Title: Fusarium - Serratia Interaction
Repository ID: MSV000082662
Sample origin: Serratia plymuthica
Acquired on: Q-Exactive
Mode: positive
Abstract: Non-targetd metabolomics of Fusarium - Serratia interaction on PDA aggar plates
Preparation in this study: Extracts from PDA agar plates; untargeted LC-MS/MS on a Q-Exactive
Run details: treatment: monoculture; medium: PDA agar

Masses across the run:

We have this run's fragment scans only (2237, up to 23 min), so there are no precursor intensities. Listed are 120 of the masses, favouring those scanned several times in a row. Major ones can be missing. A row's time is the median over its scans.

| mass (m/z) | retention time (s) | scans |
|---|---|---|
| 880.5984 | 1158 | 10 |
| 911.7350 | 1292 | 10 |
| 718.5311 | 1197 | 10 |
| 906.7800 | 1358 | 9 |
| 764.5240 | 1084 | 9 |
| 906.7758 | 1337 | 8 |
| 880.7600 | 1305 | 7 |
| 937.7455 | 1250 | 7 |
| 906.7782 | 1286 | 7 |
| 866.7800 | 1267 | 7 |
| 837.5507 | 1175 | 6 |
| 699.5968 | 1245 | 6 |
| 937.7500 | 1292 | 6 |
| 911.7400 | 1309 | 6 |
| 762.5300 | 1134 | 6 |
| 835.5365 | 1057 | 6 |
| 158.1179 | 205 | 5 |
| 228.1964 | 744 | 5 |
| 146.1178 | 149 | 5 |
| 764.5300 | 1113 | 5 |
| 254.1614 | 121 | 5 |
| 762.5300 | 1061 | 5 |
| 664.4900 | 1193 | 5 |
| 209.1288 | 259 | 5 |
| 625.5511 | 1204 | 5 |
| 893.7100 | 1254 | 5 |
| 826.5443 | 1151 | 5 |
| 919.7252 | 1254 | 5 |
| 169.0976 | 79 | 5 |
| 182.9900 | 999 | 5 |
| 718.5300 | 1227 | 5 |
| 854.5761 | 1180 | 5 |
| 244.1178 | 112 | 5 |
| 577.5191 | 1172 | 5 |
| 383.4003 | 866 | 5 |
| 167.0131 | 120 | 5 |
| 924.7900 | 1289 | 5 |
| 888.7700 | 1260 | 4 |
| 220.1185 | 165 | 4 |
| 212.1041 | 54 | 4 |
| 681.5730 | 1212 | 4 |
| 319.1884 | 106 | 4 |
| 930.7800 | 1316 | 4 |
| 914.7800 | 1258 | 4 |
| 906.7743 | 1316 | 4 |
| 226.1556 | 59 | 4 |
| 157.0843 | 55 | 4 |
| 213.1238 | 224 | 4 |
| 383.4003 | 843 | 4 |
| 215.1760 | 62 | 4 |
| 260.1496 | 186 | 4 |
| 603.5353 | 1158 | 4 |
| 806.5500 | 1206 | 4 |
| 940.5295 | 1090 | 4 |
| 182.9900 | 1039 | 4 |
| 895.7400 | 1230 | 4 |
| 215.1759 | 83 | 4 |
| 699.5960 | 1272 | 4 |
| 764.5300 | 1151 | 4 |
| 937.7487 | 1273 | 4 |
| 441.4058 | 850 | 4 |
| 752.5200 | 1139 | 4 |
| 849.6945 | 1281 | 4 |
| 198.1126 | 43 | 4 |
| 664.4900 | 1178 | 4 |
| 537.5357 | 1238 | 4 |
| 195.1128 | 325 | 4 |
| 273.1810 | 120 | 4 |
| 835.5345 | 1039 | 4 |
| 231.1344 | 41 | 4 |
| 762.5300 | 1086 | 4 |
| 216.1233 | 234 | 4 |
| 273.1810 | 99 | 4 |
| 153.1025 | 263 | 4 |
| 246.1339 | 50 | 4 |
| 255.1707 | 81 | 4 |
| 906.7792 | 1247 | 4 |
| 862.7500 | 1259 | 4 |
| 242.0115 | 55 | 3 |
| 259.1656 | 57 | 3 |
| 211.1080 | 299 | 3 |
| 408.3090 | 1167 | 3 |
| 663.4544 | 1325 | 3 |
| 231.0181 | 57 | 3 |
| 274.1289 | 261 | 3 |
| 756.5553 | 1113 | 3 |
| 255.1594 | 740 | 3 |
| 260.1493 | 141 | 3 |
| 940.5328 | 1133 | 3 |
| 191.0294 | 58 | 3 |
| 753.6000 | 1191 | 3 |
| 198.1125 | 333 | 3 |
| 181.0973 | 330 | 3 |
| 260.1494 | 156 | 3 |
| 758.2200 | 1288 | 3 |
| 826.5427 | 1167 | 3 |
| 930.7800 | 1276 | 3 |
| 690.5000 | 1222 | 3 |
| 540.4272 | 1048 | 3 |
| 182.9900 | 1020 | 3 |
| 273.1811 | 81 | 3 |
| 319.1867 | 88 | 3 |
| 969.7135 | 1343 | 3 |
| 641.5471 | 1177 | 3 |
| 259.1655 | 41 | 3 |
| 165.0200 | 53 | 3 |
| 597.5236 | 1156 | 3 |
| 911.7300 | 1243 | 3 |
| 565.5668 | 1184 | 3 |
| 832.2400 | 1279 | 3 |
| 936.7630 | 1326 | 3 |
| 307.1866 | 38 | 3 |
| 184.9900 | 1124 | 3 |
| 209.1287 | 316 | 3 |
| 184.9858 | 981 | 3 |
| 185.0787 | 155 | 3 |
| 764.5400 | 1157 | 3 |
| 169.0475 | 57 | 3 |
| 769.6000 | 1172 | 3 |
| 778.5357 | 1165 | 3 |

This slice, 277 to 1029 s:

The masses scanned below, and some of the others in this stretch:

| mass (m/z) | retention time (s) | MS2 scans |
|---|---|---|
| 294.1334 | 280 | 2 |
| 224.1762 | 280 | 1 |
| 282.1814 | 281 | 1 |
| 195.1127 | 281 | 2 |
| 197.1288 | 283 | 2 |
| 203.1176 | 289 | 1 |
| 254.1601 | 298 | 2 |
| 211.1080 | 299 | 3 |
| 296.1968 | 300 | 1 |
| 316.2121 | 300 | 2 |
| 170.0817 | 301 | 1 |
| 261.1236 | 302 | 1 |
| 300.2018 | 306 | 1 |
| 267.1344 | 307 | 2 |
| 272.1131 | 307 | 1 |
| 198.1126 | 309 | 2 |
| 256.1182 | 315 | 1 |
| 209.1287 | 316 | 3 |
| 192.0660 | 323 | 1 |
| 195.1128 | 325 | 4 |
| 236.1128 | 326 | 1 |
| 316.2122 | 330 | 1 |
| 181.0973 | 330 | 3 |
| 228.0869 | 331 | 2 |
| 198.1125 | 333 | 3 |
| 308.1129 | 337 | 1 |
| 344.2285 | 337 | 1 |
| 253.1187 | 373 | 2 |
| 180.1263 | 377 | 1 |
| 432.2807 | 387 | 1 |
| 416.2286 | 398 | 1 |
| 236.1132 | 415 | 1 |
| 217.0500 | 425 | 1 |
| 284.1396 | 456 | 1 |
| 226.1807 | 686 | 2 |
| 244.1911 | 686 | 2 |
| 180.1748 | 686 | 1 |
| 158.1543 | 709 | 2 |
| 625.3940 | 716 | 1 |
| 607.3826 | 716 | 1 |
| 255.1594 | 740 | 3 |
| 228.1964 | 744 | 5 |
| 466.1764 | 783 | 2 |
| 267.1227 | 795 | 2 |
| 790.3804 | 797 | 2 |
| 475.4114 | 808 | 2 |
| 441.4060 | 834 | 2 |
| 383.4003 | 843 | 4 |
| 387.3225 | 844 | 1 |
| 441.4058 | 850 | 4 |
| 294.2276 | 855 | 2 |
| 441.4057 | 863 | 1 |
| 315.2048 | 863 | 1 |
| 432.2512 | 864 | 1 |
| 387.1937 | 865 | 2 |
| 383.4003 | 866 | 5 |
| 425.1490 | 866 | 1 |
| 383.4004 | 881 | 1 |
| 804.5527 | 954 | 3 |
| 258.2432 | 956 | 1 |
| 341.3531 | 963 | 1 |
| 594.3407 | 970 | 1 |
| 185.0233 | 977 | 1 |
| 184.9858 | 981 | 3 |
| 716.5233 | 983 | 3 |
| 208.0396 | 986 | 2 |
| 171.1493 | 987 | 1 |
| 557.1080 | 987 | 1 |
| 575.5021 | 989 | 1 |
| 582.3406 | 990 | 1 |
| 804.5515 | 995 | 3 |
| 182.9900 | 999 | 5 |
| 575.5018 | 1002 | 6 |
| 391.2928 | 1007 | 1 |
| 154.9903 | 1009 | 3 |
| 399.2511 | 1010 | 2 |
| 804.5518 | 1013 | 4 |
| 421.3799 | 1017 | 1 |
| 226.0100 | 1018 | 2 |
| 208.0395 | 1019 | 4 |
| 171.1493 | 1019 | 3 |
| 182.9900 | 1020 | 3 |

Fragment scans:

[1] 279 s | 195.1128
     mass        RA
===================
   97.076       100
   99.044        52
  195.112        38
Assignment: Likely formula C10H14N2O2 ([M+H]+, ion C10H15N2O2+).
Peaks: 97.076 C5H9N2+ (loss of C5H6O2); 99.044 C5H7O2+ (loss of C5H8N2); 195.112 C10H15N2O2+ (precursor)

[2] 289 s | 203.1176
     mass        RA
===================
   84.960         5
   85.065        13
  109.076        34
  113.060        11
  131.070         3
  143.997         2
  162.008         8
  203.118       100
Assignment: Best ion formula, uncertain: C12H15N2O+.
Peaks: 85.065 C5H9O+; 109.076 C6H9N2+ (loss of C6H6O); 203.118 C12H15N2O+ (precursor)

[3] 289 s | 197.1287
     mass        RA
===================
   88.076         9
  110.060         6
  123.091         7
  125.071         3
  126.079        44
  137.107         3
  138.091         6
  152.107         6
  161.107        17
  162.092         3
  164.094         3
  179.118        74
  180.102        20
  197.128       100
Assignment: Composition C10H17N2O2+; not identified further.
Peaks: 88.076 C4H10NO+; 110.060 C6H8NO+ (loss of C4H9NO); 123.091 C7H11N2+ (loss of C3H6O2); 125.071 C6H9N2O+ (loss of C4H8O); 137.107 C8H13N2+ (loss of C2H4O2); 138.091 C8H12NO+ (loss of C2H5NO); 152.107 C9H14NO+ (loss of CH3NO); 161.107 C10H13N2+ (loss of 2 H2O); 162.092 C10H12NO+ (loss of H2O + NH3); 179.118 C10H15N2O+ (loss of H2O); 180.102 C10H14NO2+ (loss of NH3); 197.128 C10H17N2O2+ (precursor)

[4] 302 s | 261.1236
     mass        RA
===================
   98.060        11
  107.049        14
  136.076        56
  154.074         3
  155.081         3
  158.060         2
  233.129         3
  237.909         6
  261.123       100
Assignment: [M+H]+ of C14H16N2O3. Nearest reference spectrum cyclo(tyrosyl-prolyl), O=C1C(Cc2ccc(O)cc2)N=C(O)C2CCCN12; the fit is partial, so an isomer is as likely. (Organic acids and derivatives / Carboxylic acids and derivatives).
Peaks: 98.060 C5H8NO+; 107.049 C7H7O+; 136.076 C8H10NO+; 155.081 C7H11N2O2+; 233.129 C13H17N2O2+ (loss of CO); 261.123 C14H17N2O3+ (precursor)

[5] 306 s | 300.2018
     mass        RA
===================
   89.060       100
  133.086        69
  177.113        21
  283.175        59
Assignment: [M+NH4]+ of C12H26O7: Hexaethylene glycol, OCCOCCOCCOCCOCCOCCO. Class: Organooxygen compounds.
Peaks: 89.060 C4H9O2+ (piece *CCOCCO); 133.086 C6H13O3+ (piece *CCOCCOCCO); 283.175 C12H27O7+ (loss of NH3)
Possible structures for C12H26O7 [M+NH4]+ (probability): Hexaethylene glycol, OCCOCCOCCOCCOCCOCCO (0.94); none of these (0.06)

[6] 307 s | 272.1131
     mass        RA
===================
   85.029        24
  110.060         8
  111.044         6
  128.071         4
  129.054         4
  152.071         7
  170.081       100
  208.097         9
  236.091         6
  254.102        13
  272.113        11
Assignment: Likely formula C12H17NO6 ([M+H]+, ion C12H18NO6+).
Peaks: 85.029 C4H5O2+; 110.060 C6H8NO+; 111.044 C6H7O2+; 128.071 C6H10NO2+; 129.054 C6H9O3+; 152.071 C8H10NO2+; 170.081 C8H12NO3+; 208.097 C11H14NO3+ (loss of CH2O2 + H2O); 236.091 C12H14NO4+ (loss of 2 H2O); 254.102 C12H16NO5+ (loss of H2O); 272.113 C12H18NO6+ (precursor)

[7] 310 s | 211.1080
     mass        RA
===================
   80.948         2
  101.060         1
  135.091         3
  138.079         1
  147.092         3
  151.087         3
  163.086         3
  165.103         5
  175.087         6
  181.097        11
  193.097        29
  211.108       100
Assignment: Likely formula C10H14N2O3 ([M+H]+, ion C10H15N2O3+).
Peaks: 101.060 C5H9O2+; 135.091 C8H11N2+ (loss of C2H4O3); 147.092 C9H11N2+ (loss of CH2O2 + H2O); 151.087 C8H11N2O+ (loss of C2H4O2); 163.086 C9H11N2O+ (loss of CH4O2); 165.103 C9H13N2O+ (loss of CH2O2); 175.087 C10H11N2O+ (loss of 2 H2O); 181.097 C9H13N2O2+ (loss of CH2O); 193.097 C10H13N2O2+ (loss of H2O); 211.108 C10H15N2O3+ (precursor)

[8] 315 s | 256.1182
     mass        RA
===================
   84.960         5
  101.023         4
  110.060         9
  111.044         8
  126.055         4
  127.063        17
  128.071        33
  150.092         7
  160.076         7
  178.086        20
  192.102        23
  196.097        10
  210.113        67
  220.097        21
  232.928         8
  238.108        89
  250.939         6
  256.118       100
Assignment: Likely formula C12H17NO5 ([M+H]+, ion C12H18NO5+). Class: Carboxylic acids and derivatives.
Peaks: 101.023 C4H5O3+; 110.060 C6H8NO+; 111.044 C6H7O2+; 126.055 C6H8NO2+; 128.071 C6H10NO2+; 150.092 C9H12NO+; 160.076 C10H10NO+; 178.086 C10H12NO2+ (loss of C2H6O3); 192.102 C11H14NO2+ (loss of CH2O2 + H2O); 196.097 C10H14NO3+ (loss of C2H4O2); 210.113 C11H16NO3+ (loss of CH2O2); 220.097 C12H14NO3+ (loss of 2 H2O); 238.108 C12H16NO4+ (loss of H2O); 256.118 C12H18NO5+ (precursor)

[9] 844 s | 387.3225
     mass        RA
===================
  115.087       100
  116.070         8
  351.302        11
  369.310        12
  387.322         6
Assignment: Tentatively 3-hydroxyhexadecanoyl ornithine, CCCCCCCCCCCCCC(O)CC(=O)NC(CCCN)C(=O)O or a related isomer (C21H42N2O4, [M+H]+). Class: Carboxylic acids and derivatives.
Peaks: 115.087 C5H11N2O+; 116.070 C5H10NO2+; 351.302 C21H39N2O2+ (loss of 2 H2O); 369.310 C21H41N2O3+ (loss of H2O); 387.322 C21H43N2O4+ (precursor)

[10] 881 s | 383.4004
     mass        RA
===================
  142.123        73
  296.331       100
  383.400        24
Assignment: Composition C24H51N2O+; not identified further.
Peaks: 142.123 C8H16NO+; 296.331 C20H42N+ (loss of C4H9NO); 383.400 C24H51N2O+ (precursor)
Possible structures for C24H50N2O [M+H]+ (probability): 2-(4-octadecylpiperazin-1-yl)ethanol, CCCCCCCCCCCCCCCCCCN1CCN(CCO)CC1 (0.12); 2-(3-ethyl-2-heptadecylimidazolidin-1-yl)ethanol, CCCCCCCCCCCCCCCCCC1N(CC)CCN1CCO (0.04); none of these (0.84)

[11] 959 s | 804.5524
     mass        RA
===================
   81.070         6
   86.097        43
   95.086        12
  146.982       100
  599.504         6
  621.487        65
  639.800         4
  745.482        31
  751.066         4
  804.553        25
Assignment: Likely formula C44H80NO8P ([M+Na]+, ion C44H80NNaO8P+). Class: Glycerophospholipids.
Peaks: 81.070 C6H9+; 86.097 C5H12N+; 95.086 C7H11+; 146.982 C2H5NaO4P+; 745.482 C41H71NaO8P+ (loss of C3H9N); 804.553 C44H80NNaO8P+ (precursor)

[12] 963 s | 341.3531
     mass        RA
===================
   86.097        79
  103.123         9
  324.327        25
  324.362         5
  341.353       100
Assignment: Likely formula C21H44N2O ([M+H]+, ion C21H45N2O+). Class: Fatty Acyls.
Peaks: 86.097 C5H12N+; 103.123 C5H15N2+; 324.327 C21H42NO+ (loss of NH3); 341.353 C21H45N2O+ (precursor)
Possible structures for C21H44N2O [M+H]+ (probability): N-(5-aminopentyl)hexadecanamide, CCCCCCCCCCCCCCCC(=O)NCCCCCN (in silico) (0.11); none of these (0.89)

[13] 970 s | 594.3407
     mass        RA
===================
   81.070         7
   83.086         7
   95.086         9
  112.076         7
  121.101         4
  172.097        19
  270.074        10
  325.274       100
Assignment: Likely formula C28H52NO10P ([M+H]+, ion C28H53NO10P+). Class: Glycerophospholipids.
Peaks: 81.070 C6H9+; 83.086 C6H11+; 95.086 C7H11+; 112.076 C6H10NO+; 121.101 C9H13+; 172.097 C8H14NO3+; 270.074 C8H17NO7P+; 325.274 C20H37O3+
Possible structures for C28H52NO10P [M+H]+ (probability): CCCCCCCC=CCCCCCCCC(=O)OCC(O)COP(=O)(O)OCC(NC(=O)CCCC)C(=O)O (0.48); CCCCCCCC=CCCCCCCCC(=O)OCC(O)COP(=O)(O)OCCNC(=O)CCCCC(=O)O (in silico) (0.04); none of these (0.48)

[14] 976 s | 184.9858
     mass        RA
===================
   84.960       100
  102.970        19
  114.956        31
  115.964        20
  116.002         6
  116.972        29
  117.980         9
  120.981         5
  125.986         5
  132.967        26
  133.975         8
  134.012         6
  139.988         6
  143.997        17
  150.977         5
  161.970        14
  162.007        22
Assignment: Reads as inorganic or metal-containing ion.

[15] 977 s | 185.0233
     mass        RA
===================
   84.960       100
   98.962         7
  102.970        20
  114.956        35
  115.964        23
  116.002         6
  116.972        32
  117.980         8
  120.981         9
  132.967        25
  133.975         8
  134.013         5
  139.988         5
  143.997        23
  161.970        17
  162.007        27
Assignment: Reads as inorganic or metal-containing ion.

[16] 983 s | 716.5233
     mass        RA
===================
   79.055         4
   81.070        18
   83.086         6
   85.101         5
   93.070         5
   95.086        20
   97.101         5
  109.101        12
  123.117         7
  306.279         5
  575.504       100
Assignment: PE 34:2, C39H74NO8P, [M+H]+; phosphatidylethanolamine by its class-specific fragments.
Peaks: 79.055 C6H7+; 81.070 C6H9+; 83.086 C6H11+; 85.101 C6H13+; 93.070 C7H9+; 95.086 C7H11+; 97.101 C7H13+; 109.101 C8H13+; 123.117 C9H15+; 306.279 C20H36NO+; 575.504 C37H67O4+

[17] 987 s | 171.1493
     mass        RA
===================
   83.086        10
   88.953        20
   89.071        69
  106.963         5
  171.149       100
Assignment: Likely formula C9H18N2O ([M+H]+, ion C9H19N2O+). A better scan would help confirm this.
Peaks: 83.086 C6H11+ (loss of C3H8N2O); 89.071 C3H9N2O+ (loss of C6H10); 171.149 C9H19N2O+ (precursor)

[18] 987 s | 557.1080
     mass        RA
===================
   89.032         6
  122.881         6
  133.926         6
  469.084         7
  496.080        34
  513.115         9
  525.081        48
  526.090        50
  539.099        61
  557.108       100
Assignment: Composition C30H21O11+; not identified further.
Peaks: 496.080 C28H16O9+•; 525.081 C29H17O10+ (loss of CH4O); 526.090 C29H18O10+•; 539.099 C30H19O10+ (loss of H2O); 557.108 C30H21O11+ (precursor)

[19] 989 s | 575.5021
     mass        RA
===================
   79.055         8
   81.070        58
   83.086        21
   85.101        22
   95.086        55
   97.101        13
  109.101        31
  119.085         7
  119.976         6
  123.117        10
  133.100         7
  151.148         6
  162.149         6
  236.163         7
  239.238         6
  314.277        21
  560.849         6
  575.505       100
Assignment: Best ion formula, uncertain: C37H67O4+.
Peaks: 79.055 C6H7+; 81.070 C6H9+; 83.086 C6H11+; 85.101 C6H13+; 95.086 C7H11+; 97.101 C7H13+; 109.101 C8H13+; 119.085 C9H11+; 123.117 C9H15+; 151.148 C11H19+; 239.238 C16H31O+; 575.505 C37H67O4+ (precursor)

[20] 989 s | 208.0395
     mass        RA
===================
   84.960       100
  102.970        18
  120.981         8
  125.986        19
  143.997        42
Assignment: Likely calcium adduct ion: CaC7H10N3O2+.

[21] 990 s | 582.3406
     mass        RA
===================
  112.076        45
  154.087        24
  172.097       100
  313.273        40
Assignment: Composition C27H53NO10P+; not identified further. Class: Glycerophospholipids.
Peaks: 112.076 C6H10NO+; 154.087 C8H12NO2+; 172.097 C8H14NO3+; 313.273 C19H37O3+

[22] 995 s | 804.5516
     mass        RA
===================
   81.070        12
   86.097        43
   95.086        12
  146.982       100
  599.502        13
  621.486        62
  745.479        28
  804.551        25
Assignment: Tentatively the lipid PC 36:4 (C44H80NO8P, [M+Na]+).
Peaks: 81.070 C6H9+; 86.097 C5H12N+; 95.086 C7H11+; 146.982 C2H5NaO4P+; 745.479 C41H71NaO8P+ (loss of C3H9N); 804.551 C44H80NNaO8P+ (precursor)

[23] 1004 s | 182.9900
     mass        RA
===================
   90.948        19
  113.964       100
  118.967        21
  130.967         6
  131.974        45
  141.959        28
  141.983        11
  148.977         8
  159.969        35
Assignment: Reads as inorganic or metal-containing ion.

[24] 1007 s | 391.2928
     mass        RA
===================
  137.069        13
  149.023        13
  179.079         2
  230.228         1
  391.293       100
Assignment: Tentatively 3-hydroxy-N-[(3R)-2-oxopiperidin-3-yl]hexadecanamide, CCCCCCCCCCCCCC(O)CC(=O)NC1CCCNC1=O or a related isomer (C21H40N2O3, [M+Na]+). Class: Carboxylic acids and derivatives.
Peaks: 137.069 C5H10N2NaO+; 179.079 C7H12N2NaO2+; 391.293 C21H40N2NaO3+ (precursor)

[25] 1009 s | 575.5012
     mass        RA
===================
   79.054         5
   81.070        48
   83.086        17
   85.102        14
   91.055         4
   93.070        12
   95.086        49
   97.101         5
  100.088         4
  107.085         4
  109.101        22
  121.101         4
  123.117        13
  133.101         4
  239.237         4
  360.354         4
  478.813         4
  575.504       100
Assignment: Candidate ion formulas, none certain: C37H67O4+, score 0.30; C32H67N2O6+, score 0.10. Small ions: 133.101 C10H13+, 123.117 C9H15+, 121.101 C9H13+, 109.101 C8H13+, 107.085 C8H11+, 97.101 C7H13+, 95.086 C7H11+, 93.070 C7H9+, 91.055 C7H7+, 85.102 C6H13+, 83.086 C6H11+, 81.070 C6H9+, 79.054 C6H7+.

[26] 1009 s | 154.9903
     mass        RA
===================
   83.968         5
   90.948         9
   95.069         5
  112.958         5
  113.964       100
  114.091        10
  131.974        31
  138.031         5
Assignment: Likely iron adduct ion: FeC4H7N2O+.

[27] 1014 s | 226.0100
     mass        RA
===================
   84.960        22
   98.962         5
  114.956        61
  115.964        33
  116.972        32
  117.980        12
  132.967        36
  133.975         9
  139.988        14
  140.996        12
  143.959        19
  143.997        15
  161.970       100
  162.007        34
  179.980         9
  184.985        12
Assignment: Reads as inorganic or metal-containing ion.

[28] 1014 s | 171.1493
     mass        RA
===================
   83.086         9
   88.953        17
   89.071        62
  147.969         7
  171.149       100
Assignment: Likely formula C9H18N2O ([M+H]+, ion C9H19N2O+).
Peaks: 83.086 C6H11+ (loss of C3H8N2O); 89.071 C3H9N2O+ (loss of C6H10); 171.149 C9H19N2O+ (precursor)

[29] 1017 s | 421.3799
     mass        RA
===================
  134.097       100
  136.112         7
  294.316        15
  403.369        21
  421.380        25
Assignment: Composition C26H49N2O2+; not identified further.
Peaks: 134.097 C9H12N+; 136.112 C9H14N+; 294.316 C20H40N+; 403.369 C26H47N2O+ (loss of H2O); 421.380 C26H49N2O2+ (precursor)

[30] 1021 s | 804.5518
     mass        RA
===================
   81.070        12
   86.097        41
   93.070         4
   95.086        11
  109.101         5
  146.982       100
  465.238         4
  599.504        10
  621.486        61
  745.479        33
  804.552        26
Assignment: Tentatively the lipid PC 36:4 (C44H80NO8P, [M+Na]+).
Peaks: 81.070 C6H9+; 86.097 C5H12N+; 93.070 C7H9+; 95.086 C7H11+; 109.101 C8H13+; 146.982 C2H5NaO4P+; 745.479 C41H71NaO8P+ (loss of C3H9N); 804.552 C44H80NNaO8P+ (precursor)

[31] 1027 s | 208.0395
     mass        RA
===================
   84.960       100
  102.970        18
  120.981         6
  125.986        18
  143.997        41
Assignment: Likely calcium adduct ion: CaC7H10N3O2+.

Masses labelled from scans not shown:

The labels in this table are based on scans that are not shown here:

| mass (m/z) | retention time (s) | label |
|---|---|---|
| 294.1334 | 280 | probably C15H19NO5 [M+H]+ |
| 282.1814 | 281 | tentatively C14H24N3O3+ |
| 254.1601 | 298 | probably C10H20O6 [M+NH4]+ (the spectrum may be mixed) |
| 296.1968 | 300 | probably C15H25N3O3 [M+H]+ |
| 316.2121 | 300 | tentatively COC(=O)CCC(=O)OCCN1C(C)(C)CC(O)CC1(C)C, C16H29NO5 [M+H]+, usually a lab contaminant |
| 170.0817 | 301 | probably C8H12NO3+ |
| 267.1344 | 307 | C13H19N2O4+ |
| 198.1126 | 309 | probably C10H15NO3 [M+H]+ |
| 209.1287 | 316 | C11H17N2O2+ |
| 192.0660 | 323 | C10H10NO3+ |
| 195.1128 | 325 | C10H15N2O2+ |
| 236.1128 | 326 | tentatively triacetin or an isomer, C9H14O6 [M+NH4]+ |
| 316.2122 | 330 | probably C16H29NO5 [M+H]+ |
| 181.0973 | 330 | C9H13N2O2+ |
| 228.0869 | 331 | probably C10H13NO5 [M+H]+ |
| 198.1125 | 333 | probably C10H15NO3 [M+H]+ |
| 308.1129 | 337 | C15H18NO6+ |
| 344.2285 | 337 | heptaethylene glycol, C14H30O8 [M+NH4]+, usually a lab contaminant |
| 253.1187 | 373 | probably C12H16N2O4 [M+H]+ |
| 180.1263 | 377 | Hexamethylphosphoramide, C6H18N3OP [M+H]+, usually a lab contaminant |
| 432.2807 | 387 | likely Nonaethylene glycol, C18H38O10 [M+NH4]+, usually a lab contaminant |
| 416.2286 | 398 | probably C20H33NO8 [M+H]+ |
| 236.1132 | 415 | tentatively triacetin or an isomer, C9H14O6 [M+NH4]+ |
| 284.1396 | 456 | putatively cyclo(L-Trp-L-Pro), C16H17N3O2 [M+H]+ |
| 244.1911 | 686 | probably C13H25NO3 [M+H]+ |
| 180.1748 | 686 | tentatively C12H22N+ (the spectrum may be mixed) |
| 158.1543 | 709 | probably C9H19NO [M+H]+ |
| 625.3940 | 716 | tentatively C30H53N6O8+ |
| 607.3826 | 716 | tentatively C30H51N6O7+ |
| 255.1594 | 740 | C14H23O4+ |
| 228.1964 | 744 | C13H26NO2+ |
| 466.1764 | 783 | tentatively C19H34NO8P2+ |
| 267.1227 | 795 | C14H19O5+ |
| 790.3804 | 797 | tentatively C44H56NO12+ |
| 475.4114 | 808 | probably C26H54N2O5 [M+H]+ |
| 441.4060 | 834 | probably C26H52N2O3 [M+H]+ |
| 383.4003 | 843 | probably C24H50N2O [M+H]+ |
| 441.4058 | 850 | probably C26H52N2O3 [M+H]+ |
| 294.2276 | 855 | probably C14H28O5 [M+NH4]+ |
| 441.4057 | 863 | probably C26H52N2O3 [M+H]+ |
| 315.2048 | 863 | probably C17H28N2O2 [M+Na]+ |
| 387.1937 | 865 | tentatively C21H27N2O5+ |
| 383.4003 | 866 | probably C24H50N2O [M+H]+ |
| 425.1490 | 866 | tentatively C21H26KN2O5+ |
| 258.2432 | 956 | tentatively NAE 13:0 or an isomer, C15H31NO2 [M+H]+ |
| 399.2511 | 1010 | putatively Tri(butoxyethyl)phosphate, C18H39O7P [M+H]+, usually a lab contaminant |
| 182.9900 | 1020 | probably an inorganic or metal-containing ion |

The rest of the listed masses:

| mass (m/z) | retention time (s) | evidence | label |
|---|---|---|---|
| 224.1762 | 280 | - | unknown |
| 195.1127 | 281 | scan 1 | probably C10H14N2O2 [M+H]+ |
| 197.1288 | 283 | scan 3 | C10H17N2O2+ |
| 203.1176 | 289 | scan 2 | tentatively C12H15N2O+ |
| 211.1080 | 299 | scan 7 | probably C10H14N2O3 [M+H]+ |
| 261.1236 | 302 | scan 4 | tentatively cyclo(tyrosyl-prolyl) or an isomer, C14H16N2O3 [M+H]+ |
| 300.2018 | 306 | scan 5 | Hexaethylene glycol, C12H26O7 [M+NH4]+, usually a lab contaminant |
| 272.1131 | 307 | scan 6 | probably C12H17NO6 [M+H]+ |
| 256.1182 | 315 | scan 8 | probably C12H17NO5 [M+H]+ |
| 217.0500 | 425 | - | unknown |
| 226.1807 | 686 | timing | probably [M+H-H2O]+ of the molecule that gives 244.1911 (C13H25NO3) |
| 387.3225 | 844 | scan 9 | tentatively 3-hydroxyhexadecanoyl ornithine or an isomer, C21H42N2O4 [M+H]+ |
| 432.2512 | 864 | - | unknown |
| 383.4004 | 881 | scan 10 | C24H51N2O+ |
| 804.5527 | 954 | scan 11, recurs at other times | probably C44H80NO8P [M+Na]+ (perhaps background, or a peak's tail) |
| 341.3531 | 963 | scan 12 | probably C21H44N2O [M+H]+ |
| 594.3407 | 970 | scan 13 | probably C28H52NO10P [M+H]+ |
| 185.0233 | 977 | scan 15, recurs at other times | probably an inorganic or metal-containing ion (perhaps background, or a peak's tail) |
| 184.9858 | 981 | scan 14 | probably an inorganic or metal-containing ion |
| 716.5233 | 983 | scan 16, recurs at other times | PE 34:2, C39H74NO8P [M+H]+ (perhaps background, or a peak's tail) |
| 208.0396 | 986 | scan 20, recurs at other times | probably a calcium adduct ion (perhaps background, or a peak's tail) |
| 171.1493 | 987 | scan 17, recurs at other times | probably C9H18N2O [M+H]+ (perhaps background, or a peak's tail) |
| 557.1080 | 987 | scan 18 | C30H21O11+ |
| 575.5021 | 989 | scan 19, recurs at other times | tentatively C37H67O4+ (perhaps background, or a peak's tail) |
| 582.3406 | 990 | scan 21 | C27H53NO10P+ |
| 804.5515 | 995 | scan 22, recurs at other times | tentatively PC 36:4, C44H80NO8P [M+Na]+ (perhaps background, or a peak's tail) |
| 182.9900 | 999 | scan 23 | probably an inorganic or metal-containing ion |
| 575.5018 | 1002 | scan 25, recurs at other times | unknown (perhaps background, or a peak's tail) |
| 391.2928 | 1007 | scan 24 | tentatively 3-hydroxy-N-[(3R)-2-oxopiperidin-3-yl]hexadecanamide or an isomer, C21H40N2O3 [M+Na]+ |
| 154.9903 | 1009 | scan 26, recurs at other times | probably an iron adduct ion (perhaps background, or a peak's tail) |
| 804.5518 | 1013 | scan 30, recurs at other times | tentatively PC 36:4, C44H80NO8P [M+Na]+ (perhaps background, or a peak's tail) |
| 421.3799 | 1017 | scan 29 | C26H49N2O2+ |
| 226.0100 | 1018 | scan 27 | probably an inorganic or metal-containing ion |
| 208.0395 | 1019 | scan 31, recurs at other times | probably a calcium adduct ion (perhaps background, or a peak's tail) |
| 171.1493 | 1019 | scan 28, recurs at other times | probably C9H18N2O [M+H]+ (perhaps background, or a peak's tail) |

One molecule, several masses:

- At 686 s, 2 masses probably come from one molecule, C13H25NO3: 244.1911 [M+H]+ and 226.1807 [M+H-H2O]+.